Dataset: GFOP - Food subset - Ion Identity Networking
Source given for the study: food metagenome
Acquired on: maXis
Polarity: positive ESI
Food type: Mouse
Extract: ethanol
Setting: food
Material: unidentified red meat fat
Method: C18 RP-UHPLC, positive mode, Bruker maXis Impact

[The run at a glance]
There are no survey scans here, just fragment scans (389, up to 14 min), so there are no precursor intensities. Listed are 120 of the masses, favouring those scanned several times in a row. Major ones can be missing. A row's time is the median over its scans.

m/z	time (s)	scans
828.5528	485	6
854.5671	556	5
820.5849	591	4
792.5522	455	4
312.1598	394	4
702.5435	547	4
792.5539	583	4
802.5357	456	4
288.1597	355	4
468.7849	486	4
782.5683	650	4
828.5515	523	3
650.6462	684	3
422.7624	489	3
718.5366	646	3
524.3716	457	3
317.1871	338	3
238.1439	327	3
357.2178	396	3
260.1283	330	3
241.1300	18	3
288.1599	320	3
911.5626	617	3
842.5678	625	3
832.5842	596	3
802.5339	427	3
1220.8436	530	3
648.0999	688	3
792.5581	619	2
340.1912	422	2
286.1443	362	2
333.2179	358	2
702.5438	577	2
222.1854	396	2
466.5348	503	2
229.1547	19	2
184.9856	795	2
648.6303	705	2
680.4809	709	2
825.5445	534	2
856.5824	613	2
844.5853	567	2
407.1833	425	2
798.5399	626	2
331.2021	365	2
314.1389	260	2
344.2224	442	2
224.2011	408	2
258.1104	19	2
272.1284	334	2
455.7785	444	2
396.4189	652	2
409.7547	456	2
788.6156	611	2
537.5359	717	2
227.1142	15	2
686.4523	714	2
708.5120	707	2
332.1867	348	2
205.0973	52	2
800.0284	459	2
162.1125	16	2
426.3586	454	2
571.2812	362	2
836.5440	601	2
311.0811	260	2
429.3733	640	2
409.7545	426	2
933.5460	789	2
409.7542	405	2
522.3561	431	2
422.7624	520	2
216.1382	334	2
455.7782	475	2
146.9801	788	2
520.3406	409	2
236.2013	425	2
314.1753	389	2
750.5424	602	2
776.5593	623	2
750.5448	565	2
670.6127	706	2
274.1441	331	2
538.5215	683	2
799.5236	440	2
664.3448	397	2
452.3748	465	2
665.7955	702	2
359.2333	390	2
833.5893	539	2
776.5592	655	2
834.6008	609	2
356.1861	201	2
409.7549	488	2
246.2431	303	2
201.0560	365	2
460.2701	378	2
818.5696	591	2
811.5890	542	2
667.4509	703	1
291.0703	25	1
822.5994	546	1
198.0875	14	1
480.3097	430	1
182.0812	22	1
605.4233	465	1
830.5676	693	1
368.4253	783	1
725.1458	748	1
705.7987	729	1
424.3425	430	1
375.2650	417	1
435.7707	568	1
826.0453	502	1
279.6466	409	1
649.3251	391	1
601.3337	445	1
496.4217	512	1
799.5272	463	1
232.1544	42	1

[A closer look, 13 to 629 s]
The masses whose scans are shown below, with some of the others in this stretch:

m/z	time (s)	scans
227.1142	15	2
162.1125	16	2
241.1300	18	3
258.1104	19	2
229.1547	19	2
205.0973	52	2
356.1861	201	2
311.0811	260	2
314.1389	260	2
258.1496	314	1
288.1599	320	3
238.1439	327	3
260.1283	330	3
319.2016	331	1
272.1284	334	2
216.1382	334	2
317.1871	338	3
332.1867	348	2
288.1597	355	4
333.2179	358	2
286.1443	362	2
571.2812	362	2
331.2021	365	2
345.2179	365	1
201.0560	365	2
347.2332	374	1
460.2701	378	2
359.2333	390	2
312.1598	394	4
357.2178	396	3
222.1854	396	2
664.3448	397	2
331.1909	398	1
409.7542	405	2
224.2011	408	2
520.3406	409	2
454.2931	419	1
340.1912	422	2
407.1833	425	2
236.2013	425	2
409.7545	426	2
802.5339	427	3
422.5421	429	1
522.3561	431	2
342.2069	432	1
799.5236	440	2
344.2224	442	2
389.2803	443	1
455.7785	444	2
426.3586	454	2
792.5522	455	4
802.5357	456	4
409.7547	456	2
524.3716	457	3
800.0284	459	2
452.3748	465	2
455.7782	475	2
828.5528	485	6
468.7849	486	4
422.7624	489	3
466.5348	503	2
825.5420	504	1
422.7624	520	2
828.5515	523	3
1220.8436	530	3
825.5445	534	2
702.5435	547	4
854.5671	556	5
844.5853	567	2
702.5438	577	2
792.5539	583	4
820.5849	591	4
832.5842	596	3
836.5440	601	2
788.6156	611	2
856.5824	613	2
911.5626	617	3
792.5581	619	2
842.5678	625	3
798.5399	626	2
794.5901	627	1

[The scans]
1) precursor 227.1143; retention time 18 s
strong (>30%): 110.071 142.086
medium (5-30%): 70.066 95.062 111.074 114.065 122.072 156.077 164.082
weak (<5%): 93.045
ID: Likely Carnosine, NCCC(=O)NC(Cc1cnc[nH]1)C(=O)O (C9H14N4O3, [M+H]+). (p = 0.81).
Fragment ions: m/z 164.082 C8H10N3O+ (CH5NO2 lost) | m/z 156.077 C6H10N3O2+ (piece *NC(Cc1cnc[nH]1)C(=O)O) | m/z 142.086 C7H12NO2+ (C2H3N3O lost) | m/z 122.072 C6H8N3+ | m/z 114.065 C4H8N3O+ | m/z 110.071 C5H8N3+ histidine immonium | m/z 93.045 C5H5N2+ | m/z 70.066 C4H8N+
Structure candidates for C9H14N4O3 [M+H]+, most likely first: Carnosine, NCCC(=O)NC(Cc1cnc[nH]1)C(=O)O, p=0.81 | other, p=0.19

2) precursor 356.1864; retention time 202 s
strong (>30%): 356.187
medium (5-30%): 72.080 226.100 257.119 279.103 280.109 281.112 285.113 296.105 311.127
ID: Composition C21H26NO4+; not identified further.

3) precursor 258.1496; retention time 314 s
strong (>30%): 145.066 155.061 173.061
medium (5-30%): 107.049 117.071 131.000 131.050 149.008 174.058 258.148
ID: Ion formula probably C16H20NO2+.

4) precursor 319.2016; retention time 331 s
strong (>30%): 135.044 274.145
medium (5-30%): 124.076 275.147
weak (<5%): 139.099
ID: Ion formula probably C18H27N2O3+. (p = 0.70).
Fragment ions: m/z 274.145 C16H20NO3+ (C2H7N lost) | m/z 135.044 C8H7O2+ | m/z 124.076 C7H10NO+

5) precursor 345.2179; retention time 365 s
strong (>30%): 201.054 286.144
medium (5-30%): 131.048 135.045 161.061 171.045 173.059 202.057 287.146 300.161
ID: Ion formula probably C20H29N2O3+. (p = 0.50).
Fragment ions: m/z 300.161 C18H22NO3+ (C2H7N lost) | m/z 286.144 C17H20NO3+ (C3H9N lost) | m/z 201.054 C12H9O3+ | m/z 173.059 C11H9O2+ | m/z 135.045 C8H7O2+

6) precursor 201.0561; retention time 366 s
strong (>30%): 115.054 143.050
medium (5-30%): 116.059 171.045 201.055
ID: Losses from the precursor: CH2O to 171.045. By mass alone: 115.054 C9H7+.

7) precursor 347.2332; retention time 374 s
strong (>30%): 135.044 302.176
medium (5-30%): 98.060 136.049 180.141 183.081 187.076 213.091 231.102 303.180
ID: Likely formula C20H30N2O3 ([M+H]+, ion C20H31N2O3+). (p = 0.78). Class: Benzodioxoles.
Fragment ions: m/z 302.176 C18H24NO3+ (C2H7N lost) | m/z 231.102 C14H15O3+ | m/z 187.076 C12H11O2+ | m/z 183.081 C13H11O+ | m/z 135.044 C8H7O2+ | m/z 98.060 C5H8NO+

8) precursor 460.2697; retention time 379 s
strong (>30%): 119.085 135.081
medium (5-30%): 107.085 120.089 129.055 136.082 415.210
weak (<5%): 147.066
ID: By mass alone: 135.081 C9H11O+, 129.055 C6H9O3+, 119.085 C9H11+, 107.085 C8H11+. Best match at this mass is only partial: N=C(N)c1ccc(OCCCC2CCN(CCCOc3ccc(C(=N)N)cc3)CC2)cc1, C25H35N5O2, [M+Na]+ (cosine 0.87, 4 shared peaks).

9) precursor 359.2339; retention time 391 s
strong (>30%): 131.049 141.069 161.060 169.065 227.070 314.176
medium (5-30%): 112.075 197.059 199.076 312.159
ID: Losses from the precursor: C2H7N to 314.176. By mass alone: 141.069 C11H9+. Candidate ion formulas, none certain: C21H31N2O3+, score 0.41.

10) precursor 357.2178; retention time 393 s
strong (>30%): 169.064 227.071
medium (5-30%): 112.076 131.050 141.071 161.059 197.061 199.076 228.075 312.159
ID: Likely formula C21H28N2O3 ([M+H]+, ion C21H29N2O3+). (p = 0.88). Class: Benzodioxoles.
Fragment ions: m/z 312.159 C19H22NO3+ (C2H7N lost) | m/z 227.071 C14H11O3+ | m/z 199.076 C13H11O2+ | m/z 169.064 C12H9O+ | m/z 161.059 C10H9O2+ | m/z 131.050 C9H7O+ | m/z 112.076 C6H10NO+

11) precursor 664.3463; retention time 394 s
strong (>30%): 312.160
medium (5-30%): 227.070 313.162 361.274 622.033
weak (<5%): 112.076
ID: Likely formula C31H54NO12P ([M+H]+, ion C31H55NO12P+). A better scan would help confirm this. (p = 0.84).
Fragment ions: m/z 361.274 C23H37O3+ | m/z 312.160 C19H22NO3+ | m/z 227.070 C14H11O3+ | m/z 112.076 C6H10NO+
Structure candidates for C31H54NO12P [M+H]+, most likely first: CCCCCC=CCC=CCC=CCC=CCCCC(=O)OC(CO)COP(=O)(O)OCCNCC1(O)OCC(O)C(O)C1O (in silico), p=0.12 | CCCCCC=CCC=CCC=CCC=CCCCC(=O)OCC(O)COP(=O)(O)OCCNCC1(O)OCC(O)C(O)C1O (in silico), p=0.05 | other, p=0.83

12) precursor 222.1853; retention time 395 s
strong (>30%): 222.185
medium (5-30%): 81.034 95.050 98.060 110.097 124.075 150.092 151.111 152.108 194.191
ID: Likely the lipid FA 10:2 amide of pyrrolidine (C14H23NO, [M+H]+). (p = 0.81).
Fragment ions: m/z 222.185 C14H24NO+ (precursor) | m/z 194.191 C13H24N+ (CO lost) | m/z 152.108 C9H14NO+ (C5H10 lost) | m/z 151.111 C10H15O+ (C4H9N lost) | m/z 124.075 C7H10NO+ (C7H14 lost) | m/z 110.097 C7H12N+ | m/z 98.060 C5H8NO+ | m/z 95.050 C6H7O+ | m/z 81.034 C5H5O+

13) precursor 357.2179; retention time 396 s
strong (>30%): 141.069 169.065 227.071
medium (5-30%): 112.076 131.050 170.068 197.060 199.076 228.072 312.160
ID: Likely formula C21H28N2O3 ([M+H]+, ion C21H29N2O3+). (p = 0.88). Class: Benzodioxoles.
Fragment ions: m/z 312.160 C19H22NO3+ (C2H7N lost) | m/z 227.071 C14H11O3+ | m/z 199.076 C13H11O2+ | m/z 197.060 C13H9O2+ | m/z 169.065 C12H9O+ | m/z 141.069 C11H9+ | m/z 112.076 C6H10NO+

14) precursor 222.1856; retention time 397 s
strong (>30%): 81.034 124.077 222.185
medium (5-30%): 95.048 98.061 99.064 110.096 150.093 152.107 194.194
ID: Tentatively the lipid FA 10:2 amide of pyrrolidine (C14H23NO, [M+H]+). The call may need more than this one scan. (p = 0.56).
Fragment ions: m/z 222.185 C14H24NO+ (precursor) | m/z 152.107 C9H14NO+ (C5H10 lost) | m/z 124.077 C7H10NO+ (C7H14 lost) | m/z 110.096 C7H12N+ | m/z 98.061 C5H8NO+ | m/z 95.048 C6H7O+ | m/z 81.034 C5H5O+

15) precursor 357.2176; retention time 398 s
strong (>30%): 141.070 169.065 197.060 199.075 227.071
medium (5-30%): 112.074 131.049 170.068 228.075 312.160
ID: Likely formula C21H28N2O3 ([M+H]+, ion C21H29N2O3+). (p = 0.88). Class: Benzodioxoles.
Fragment ions: m/z 312.160 C19H22NO3+ (C2H7N lost) | m/z 227.071 C14H11O3+ | m/z 199.075 C13H11O2+ | m/z 197.060 C13H9O2+ | m/z 169.065 C12H9O+ | m/z 141.070 C11H9+ | m/z 131.049 C9H7O+

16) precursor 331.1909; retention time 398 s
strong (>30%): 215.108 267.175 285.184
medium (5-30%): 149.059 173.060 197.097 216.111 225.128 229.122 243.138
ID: Composition C20H27O4+; not identified further. (p = 1.00). Class: Prenol lipids. May be an in-source fragment.
Fragment ions: m/z 285.184 C19H25O2+ (CH2O2 lost) | m/z 267.175 C19H23O+ (CH2O2 + H2O lost) | m/z 243.138 C16H19O2+ (C4H8O2 lost) | m/z 229.122 C15H17O2+ | m/z 225.128 C16H17O+ | m/z 197.097 C14H13O+ | m/z 173.060 C11H9O2+ | m/z 149.059 C9H9O2+

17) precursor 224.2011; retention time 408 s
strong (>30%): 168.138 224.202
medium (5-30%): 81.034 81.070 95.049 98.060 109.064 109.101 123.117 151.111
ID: Likely the lipid FA 10:2 amide of isobutylamine (C14H25NO, [M+H]+). (p = 0.77).
Fragment ions: m/z 224.202 C14H26NO+ (precursor) | m/z 168.138 C10H18NO+ (C4H8 lost) | m/z 151.111 C10H15O+ (C4H11N lost) | m/z 123.117 C9H15+ | m/z 109.101 C8H13+ | m/z 98.060 C5H8NO+ | m/z 95.049 C6H7O+ | m/z 81.070 C6H9+ | m/z 81.034 C5H5O+

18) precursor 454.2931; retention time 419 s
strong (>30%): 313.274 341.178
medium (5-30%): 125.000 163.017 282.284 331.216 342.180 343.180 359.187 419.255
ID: Composition C21H45NO7P+; not identified further. A better scan would help confirm this. Some main peaks are unassigned, so the spectrum may be mixed.

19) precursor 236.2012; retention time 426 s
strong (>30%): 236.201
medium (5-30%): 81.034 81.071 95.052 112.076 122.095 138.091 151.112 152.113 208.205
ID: Likely the lipid FA 10:2 amide of piperidine (C15H25NO, [M+H]+). (p = 0.75).
Fragment ions: m/z 236.201 C15H26NO+ (precursor) | m/z 208.205 C14H26N+ (CO lost) | m/z 151.112 C10H15O+ (C5H11N lost) | m/z 138.091 C8H12NO+ (C7H14 lost) | m/z 112.076 C6H10NO+ | m/z 81.034 C5H5O+

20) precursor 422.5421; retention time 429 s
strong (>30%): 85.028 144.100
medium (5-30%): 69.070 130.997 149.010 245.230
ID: By mass alone: 85.028 C4H5O2+, 69.070 C5H9+.

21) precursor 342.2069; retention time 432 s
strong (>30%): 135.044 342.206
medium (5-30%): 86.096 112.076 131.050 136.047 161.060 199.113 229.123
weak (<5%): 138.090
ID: Composition C21H28NO3+; not identified further. A better scan would help confirm this. (p = 0.96).
Fragment ions: m/z 342.206 C21H28NO3+ (precursor) | m/z 161.060 C10H9O2+ | m/z 135.044 C8H7O2+ | m/z 131.050 C9H7O+ | m/z 112.076 C6H10NO+ | m/z 86.096 C5H12N+

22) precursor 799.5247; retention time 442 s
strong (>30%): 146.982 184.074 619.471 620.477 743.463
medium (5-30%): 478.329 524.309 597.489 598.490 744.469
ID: Losses from the precursor: C4H8 to 743.463.

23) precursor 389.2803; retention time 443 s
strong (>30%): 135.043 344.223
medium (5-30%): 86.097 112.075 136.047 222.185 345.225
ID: Likely formula C23H33NO3 ([M+NH4]+, ion C23H37N2O3+). A better scan would help confirm this. (p = 0.88).
Fragment ions: m/z 344.223 C21H30NO3+ (C2H7N lost) | m/z 222.185 C14H24NO+ | m/z 135.043 C8H7O2+ | m/z 112.075 C6H10NO+ | m/z 86.097 C5H12N+
Structure candidates for C23H33NO3 [M+NH4]+, most likely first: 11-(1,3-benzodioxol-5-yl)-1-piperidin-1-ylundec-10-en-1-one, O=C(CCCCCCCCC=Cc1ccc2c(c1)OCO2)N1CCCCC1 (in silico), p=0.17 | other, p=0.83

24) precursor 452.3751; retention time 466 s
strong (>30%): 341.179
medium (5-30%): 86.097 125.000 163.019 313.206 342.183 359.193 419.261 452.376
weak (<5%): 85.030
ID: Ion formula probably C27H50NO4+. A better scan would help confirm this. Some main peaks are unassigned, so the spectrum may be mixed.

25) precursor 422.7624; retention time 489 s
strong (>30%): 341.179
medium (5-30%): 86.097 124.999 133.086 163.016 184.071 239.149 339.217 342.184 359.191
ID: By mass alone: 133.086 C6H13O3+, 86.097 C5H12N+.

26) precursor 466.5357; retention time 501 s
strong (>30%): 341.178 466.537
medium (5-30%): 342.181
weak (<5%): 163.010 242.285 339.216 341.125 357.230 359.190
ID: Ion formula probably C32H68N+.

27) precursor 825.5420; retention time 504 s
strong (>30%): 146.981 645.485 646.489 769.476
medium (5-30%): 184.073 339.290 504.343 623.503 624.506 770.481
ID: Losses from the precursor: C4H8 to 769.476.

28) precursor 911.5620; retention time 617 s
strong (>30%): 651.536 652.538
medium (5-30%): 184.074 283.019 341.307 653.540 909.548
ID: Tentatively the lipid PI 40:6 (C49H83O13P, [M+H]+). (p = 0.51).
Fragment ions: m/z 651.536 C43H71O4+

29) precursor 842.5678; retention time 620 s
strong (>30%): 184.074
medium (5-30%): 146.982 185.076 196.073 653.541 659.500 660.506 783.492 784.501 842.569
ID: Ion formula probably C47H82NNaO8P+. (p = 0.78). Class: Glycerophospholipids.
Fragment ions: m/z 842.569 C47H82NNaO8P+ (precursor) | m/z 783.492 C44H73NaO8P+ (C3H9N lost) | m/z 146.982 C2H5NaO4P+

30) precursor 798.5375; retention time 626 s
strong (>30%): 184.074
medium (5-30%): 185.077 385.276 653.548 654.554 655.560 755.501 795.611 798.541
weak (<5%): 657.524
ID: Ion formula probably C45H78NNaO7P+. (p = 0.85). Class: Glycerophospholipids.
Fragment ions: m/z 798.541 C45H78NNaO7P+ (precursor) | m/z 755.501 C43H73NaO7P+ (C2H5N lost) | m/z 654.554 C41H75NaO4+•

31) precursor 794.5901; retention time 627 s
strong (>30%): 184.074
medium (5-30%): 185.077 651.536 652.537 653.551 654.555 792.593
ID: Ion formula probably C42H85NO10P+. (p = 0.65). Class: Glycerophospholipids.
Fragment ions: m/z 651.536 C39H74NO4P+• | m/z 184.074 C5H15NO4P+

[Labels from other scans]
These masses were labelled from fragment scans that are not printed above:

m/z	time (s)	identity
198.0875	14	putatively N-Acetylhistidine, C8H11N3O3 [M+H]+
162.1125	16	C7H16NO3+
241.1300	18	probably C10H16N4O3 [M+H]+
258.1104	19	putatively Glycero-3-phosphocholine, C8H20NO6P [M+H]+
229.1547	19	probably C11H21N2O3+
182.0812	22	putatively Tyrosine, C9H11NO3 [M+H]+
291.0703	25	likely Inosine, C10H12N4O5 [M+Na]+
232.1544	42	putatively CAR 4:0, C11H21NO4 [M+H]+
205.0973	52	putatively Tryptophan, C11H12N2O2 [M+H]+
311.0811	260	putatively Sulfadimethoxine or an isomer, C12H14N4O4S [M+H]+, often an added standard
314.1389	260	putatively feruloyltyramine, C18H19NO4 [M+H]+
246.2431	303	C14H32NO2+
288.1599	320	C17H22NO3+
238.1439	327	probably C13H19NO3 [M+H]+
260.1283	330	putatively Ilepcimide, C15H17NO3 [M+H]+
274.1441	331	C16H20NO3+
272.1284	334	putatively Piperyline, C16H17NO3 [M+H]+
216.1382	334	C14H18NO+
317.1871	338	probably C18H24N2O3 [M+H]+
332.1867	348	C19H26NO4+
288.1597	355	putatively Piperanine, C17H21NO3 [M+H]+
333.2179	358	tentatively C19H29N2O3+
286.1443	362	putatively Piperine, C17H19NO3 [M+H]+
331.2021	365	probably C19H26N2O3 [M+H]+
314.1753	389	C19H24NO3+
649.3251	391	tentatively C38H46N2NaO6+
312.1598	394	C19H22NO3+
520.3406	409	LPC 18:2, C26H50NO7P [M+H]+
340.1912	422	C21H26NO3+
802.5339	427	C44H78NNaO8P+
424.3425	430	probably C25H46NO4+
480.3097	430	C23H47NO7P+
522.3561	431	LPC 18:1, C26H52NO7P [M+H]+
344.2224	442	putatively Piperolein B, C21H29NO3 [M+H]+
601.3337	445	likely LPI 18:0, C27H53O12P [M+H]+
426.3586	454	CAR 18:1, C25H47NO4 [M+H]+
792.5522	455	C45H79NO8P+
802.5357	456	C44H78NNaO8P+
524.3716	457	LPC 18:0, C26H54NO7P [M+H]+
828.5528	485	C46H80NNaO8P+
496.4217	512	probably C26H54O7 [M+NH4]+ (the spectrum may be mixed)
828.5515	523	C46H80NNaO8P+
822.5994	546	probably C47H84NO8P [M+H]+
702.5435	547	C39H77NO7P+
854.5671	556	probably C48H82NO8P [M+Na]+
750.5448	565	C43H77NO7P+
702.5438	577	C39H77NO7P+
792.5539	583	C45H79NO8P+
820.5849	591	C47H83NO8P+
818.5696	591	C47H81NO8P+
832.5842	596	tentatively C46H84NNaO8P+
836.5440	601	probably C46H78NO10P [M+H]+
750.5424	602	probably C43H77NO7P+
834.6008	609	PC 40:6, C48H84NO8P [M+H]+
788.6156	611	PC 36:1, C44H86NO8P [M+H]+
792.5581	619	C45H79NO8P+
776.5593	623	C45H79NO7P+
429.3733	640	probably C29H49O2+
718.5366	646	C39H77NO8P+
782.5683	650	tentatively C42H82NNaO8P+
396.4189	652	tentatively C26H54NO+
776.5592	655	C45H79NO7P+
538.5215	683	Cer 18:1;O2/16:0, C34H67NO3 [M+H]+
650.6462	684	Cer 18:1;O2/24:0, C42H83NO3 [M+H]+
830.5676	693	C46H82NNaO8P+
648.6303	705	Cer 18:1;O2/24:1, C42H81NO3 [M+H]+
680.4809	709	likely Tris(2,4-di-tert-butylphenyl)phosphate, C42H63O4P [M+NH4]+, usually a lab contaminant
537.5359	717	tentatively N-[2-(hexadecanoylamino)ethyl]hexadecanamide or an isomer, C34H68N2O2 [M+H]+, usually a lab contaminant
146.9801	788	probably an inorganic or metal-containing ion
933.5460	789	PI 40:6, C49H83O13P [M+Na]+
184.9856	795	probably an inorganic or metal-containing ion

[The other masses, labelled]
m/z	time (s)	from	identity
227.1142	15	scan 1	likely Carnosine, C9H14N4O3 [M+H]+
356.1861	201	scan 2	probably C21H26NO4+
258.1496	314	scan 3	tentatively C16H20NO2+
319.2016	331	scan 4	tentatively C18H27N2O3+
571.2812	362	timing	probably [2M+H]+ of the molecule that gives 286.1443 (putatively Piperine)
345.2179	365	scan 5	tentatively C20H29N2O3+
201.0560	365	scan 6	no label
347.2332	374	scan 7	probably C20H30N2O3 [M+H]+
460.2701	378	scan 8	no label
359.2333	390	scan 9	no label
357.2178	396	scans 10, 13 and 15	probably C21H28N2O3 [M+H]+
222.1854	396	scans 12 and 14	likely FA 10:2 amide of pyrrolidine, C14H23NO [M+H]+
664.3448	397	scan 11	probably C31H54NO12P [M+H]+
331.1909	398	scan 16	C20H27O4+
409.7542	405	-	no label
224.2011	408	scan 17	likely FA 10:2 amide of isobutylamine, C14H25NO [M+H]+
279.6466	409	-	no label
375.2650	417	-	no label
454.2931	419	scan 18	probably C21H45NO7P+ (the spectrum may be mixed)
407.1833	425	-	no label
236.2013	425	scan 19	likely FA 10:2 amide of piperidine, C15H25NO [M+H]+
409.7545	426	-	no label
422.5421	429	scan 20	no label
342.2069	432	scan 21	probably C21H28NO3+
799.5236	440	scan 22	no label
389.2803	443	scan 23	probably C23H33NO3 [M+NH4]+
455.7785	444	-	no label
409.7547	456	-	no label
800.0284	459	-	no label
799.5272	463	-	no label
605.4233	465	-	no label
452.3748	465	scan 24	tentatively C27H50NO4+ (the spectrum may be mixed)
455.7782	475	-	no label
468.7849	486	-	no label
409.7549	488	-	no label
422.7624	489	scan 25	no label
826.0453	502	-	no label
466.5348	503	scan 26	tentatively C32H68N+
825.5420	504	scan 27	no label
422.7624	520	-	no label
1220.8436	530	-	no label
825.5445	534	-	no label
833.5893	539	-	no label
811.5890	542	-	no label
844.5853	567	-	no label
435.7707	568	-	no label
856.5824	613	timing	probably [M+Na]+ of the molecule that gives 834.6008 (PC 40:6)
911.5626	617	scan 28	tentatively PI 40:6, C49H83O13P [M+H]+
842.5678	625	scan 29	tentatively C47H82NNaO8P+
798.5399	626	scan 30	tentatively C45H78NNaO7P+
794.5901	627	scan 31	tentatively C42H85NO10P+
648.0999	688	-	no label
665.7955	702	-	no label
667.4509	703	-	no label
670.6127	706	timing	probably [M+Na]+ of the molecule that gives 648.6303 (Cer 18:1;O2/24:1)
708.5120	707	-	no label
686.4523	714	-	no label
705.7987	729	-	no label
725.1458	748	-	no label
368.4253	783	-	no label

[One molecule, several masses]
- At 362 s, 2 masses probably come from one molecule, putatively Piperine (C17H19NO3): 286.1443 [M+H]+ and 571.2812 [2M+H]+.
- At 609 s, 2 masses probably come from one molecule, PC 40:6 (C48H84NO8P): 834.6008 [M+H]+ and 856.5824 [M+Na]+.
- At 705 s, 2 masses probably come from one molecule, Cer 18:1;O2/24:1 (C42H81NO3): 648.6303 [M+H]+ and 670.6127 [M+Na]+.